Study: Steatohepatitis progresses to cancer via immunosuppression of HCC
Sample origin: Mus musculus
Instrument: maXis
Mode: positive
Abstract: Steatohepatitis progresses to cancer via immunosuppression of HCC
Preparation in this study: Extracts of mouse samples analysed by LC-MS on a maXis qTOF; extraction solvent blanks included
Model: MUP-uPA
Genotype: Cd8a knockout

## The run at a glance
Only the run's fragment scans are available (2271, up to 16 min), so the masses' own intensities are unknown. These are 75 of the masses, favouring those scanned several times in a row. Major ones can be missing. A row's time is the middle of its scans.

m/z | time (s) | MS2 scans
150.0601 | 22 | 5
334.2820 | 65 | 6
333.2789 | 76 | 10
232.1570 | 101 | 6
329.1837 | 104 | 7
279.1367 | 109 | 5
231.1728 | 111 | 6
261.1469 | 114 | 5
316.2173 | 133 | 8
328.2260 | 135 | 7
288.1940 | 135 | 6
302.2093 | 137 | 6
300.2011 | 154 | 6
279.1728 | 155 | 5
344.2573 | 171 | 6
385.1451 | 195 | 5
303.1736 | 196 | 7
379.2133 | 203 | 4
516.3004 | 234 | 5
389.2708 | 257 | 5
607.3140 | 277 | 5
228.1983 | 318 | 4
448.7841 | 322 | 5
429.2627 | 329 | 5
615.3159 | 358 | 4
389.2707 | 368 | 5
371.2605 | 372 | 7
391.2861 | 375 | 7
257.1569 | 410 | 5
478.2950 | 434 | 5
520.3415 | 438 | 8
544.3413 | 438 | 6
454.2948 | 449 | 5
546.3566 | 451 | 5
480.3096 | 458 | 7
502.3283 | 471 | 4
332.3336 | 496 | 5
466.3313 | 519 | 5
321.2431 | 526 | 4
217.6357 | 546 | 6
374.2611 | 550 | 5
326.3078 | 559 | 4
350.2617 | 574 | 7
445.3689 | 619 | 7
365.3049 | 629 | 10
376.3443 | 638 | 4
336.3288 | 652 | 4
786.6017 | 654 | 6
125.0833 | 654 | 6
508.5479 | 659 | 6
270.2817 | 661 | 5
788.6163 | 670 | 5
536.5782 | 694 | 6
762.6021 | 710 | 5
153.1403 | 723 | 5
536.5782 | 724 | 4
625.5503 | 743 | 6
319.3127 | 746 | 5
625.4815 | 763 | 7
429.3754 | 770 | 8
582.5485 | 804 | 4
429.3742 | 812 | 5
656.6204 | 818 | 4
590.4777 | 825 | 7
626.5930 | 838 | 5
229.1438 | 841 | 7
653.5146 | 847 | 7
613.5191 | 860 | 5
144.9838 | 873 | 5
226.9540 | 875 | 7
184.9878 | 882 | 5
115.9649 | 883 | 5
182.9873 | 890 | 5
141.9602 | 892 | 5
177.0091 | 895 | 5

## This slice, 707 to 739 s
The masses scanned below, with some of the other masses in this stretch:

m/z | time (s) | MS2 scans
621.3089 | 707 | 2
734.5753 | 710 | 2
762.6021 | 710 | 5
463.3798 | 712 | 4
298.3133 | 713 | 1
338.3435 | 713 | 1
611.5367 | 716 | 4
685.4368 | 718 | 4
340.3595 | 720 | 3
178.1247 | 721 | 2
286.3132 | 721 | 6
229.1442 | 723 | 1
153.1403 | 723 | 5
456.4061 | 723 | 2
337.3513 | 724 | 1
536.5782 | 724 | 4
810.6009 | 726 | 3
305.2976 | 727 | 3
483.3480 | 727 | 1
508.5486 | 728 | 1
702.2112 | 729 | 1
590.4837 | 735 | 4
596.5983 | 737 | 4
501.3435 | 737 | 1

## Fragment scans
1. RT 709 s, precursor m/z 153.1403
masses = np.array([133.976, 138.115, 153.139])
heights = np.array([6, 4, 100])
Ion formula probably C9H17N2+. A better scan would help confirm this.

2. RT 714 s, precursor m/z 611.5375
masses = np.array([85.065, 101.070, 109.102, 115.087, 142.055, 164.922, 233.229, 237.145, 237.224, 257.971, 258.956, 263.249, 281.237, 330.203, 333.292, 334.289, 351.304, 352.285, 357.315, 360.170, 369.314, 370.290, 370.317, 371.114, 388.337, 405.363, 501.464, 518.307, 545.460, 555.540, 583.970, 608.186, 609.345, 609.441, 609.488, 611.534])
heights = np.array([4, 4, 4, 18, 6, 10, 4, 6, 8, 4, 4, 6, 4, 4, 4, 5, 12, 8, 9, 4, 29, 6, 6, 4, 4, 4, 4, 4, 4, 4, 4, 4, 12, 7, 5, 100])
[M+H]+ of C36H70N2O5; a weak lead is NAOrn 15:0/16:0, CCCCCCCCCCCCCCC(=O)OC(CCCCCCCC)CCCCCCC(=O)NC(CCCN)C(=O)O or something close to it. Confidence 0.58.
Annotated peaks:
85.065 C5H9O+
101.070 C4H9N2O+
109.102 C8H13+
115.087 C5H11N2O+
237.145 C9H21N2O5+
237.224 C16H29O+
263.249 C17H31N2+
333.292 C21H37N2O+
351.304 C21H39N2O2+
352.285 C21H38NO3+
369.314 C21H41N2O3+
611.534 C36H71N2O5+ (precursor)

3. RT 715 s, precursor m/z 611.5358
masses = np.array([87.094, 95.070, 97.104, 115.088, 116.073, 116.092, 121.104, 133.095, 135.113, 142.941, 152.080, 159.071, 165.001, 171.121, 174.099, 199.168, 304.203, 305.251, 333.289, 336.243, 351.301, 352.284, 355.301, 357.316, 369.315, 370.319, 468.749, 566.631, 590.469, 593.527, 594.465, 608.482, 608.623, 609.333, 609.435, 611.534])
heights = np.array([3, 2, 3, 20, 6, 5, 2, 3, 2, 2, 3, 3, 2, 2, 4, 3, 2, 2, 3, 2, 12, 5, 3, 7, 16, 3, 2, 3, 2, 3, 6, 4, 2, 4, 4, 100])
[M+H]+ of C36H70N2O5; probably NAOrn 15:0/16:0, CCCCCCCCCCCCCCC(=O)OC(CCCCCCCC)CCCCCCC(=O)NC(CCCN)C(=O)O or a near isomer.

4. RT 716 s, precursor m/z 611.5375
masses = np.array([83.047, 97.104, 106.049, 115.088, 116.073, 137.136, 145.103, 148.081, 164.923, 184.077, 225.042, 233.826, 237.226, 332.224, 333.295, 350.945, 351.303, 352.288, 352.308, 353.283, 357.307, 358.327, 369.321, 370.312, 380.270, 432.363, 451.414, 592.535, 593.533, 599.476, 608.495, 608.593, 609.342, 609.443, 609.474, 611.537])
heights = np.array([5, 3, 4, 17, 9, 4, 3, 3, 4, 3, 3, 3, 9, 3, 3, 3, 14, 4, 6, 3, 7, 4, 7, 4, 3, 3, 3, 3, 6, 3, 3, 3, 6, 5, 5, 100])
Ion formula C36H71N2O5+; adduct and structure open. A better scan would help confirm this.

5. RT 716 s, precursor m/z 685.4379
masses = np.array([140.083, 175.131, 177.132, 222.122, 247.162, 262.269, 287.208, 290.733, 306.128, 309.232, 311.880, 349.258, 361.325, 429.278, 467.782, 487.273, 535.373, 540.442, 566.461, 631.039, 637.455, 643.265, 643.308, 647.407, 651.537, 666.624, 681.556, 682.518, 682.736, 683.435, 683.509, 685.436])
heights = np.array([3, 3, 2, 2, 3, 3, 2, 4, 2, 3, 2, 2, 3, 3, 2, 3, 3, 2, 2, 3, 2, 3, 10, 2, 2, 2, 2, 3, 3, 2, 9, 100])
Ion formula probably C42H63NaO4P+. This ion alone may not settle the call.

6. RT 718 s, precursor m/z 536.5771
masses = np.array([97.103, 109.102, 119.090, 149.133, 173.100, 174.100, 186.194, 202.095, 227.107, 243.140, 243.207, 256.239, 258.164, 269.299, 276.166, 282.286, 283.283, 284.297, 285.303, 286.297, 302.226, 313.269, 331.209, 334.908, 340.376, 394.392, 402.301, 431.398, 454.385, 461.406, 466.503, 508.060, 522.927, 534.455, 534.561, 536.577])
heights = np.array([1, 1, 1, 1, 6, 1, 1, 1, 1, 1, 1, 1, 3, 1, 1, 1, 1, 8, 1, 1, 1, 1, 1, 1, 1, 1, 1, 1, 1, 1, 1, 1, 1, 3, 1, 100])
Ion formula probably C36H74NO+. A better scan would help confirm this.

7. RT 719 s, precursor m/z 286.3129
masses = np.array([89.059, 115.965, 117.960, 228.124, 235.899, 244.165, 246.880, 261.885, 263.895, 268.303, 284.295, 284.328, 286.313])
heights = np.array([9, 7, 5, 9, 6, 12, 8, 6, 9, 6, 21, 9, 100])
Ion formula C18H40NO+; adduct and structure open. A better scan would help confirm this.

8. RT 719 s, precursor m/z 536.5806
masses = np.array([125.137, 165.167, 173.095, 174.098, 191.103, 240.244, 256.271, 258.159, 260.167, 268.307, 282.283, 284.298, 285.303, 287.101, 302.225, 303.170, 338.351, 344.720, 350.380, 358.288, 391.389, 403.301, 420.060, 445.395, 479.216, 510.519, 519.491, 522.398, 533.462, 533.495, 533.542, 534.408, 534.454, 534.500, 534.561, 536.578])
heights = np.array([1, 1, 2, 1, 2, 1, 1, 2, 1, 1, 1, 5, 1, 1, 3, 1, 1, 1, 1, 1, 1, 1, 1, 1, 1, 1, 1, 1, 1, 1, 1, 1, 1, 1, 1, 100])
Ion formula probably C36H74NO+. A better scan would help confirm this.

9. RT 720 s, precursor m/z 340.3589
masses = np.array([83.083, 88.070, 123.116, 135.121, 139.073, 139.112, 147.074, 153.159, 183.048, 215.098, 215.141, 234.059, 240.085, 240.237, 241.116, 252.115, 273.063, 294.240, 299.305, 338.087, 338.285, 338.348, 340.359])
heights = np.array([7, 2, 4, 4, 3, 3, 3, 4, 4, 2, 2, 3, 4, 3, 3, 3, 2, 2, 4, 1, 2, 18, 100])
Ion formula probably C22H46NO+. A better scan would help confirm this.

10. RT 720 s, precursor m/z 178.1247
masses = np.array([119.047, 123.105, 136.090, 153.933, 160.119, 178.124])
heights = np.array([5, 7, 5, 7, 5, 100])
Ion formula C11H16NO+; adduct and structure open. A better scan would help confirm this.

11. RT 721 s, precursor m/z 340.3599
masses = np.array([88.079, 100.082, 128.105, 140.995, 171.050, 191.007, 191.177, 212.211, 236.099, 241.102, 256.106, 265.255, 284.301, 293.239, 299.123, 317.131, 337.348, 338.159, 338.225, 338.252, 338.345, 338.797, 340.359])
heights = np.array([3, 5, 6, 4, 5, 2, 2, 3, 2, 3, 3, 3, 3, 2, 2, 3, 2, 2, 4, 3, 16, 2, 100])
Ion formula C22H46NO+; adduct and structure open. A better scan would help confirm this.

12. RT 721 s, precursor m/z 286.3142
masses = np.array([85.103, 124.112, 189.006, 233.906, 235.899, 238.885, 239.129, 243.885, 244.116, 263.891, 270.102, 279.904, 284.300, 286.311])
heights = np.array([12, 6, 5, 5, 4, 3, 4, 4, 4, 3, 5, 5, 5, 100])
Ion formula probably C18H40NO+. A better scan would help confirm this.

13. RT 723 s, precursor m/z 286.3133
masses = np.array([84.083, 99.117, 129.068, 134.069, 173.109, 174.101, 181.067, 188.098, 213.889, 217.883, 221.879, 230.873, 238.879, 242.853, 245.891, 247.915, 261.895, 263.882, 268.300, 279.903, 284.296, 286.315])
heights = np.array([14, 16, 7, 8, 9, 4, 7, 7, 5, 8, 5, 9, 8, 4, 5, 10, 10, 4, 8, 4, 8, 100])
Losses from the precursor: H2O to 268.300. Low-mass fragments fit 99.117 C7H15+.

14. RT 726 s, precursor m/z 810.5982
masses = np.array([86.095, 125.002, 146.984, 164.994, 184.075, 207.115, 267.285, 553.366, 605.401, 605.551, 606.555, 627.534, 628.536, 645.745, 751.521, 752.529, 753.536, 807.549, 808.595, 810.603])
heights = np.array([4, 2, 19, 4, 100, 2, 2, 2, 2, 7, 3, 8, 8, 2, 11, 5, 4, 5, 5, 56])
Ion formula C44H86NNaO8P+; adduct and structure open. Confidence 0.95.
Annotated peaks:
146.984 C4H4O4P+
184.075 C12H10NO+
751.521 C41H77NaO8P+ loss of C3H9N
810.603 C44H86NNaO8P+ (precursor)

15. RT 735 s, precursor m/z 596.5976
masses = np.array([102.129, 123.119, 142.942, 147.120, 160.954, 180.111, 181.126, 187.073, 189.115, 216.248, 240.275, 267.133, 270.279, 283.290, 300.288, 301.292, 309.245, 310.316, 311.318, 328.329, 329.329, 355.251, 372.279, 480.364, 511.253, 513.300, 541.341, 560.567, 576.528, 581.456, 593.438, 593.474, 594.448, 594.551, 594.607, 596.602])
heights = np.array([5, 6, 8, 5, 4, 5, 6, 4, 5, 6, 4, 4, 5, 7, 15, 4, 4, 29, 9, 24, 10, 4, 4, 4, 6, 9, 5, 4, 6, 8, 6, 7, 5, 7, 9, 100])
Ion formula probably C38H78NO3+. A better scan would help confirm this.

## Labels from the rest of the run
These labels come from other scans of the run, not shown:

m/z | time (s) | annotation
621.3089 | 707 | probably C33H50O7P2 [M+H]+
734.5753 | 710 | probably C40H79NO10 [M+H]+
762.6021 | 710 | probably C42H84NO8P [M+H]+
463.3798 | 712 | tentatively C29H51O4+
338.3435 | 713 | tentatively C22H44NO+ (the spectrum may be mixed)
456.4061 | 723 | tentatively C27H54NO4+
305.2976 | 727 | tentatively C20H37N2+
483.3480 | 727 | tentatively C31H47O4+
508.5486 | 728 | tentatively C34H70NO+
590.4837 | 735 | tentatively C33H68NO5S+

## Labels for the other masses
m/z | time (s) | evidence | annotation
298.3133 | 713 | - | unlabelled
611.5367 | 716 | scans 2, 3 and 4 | likely NAOrn 15:0/16:0 or an isomer, C36H70N2O5 [M+H]+
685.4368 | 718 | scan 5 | tentatively C42H63NaO4P+
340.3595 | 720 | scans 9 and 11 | tentatively C22H46NO+
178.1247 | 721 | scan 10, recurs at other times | probably C11H16NO+ (perhaps background, or a peak's tail)
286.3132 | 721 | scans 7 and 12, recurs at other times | probably C18H40NO+ (perhaps background, or a peak's tail)
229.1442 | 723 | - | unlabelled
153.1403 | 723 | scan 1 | tentatively C9H17N2+
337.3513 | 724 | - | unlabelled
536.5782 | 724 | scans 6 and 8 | tentatively C36H74NO+
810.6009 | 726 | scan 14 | C44H86NNaO8P+
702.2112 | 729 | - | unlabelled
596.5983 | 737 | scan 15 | tentatively C38H78NO3+
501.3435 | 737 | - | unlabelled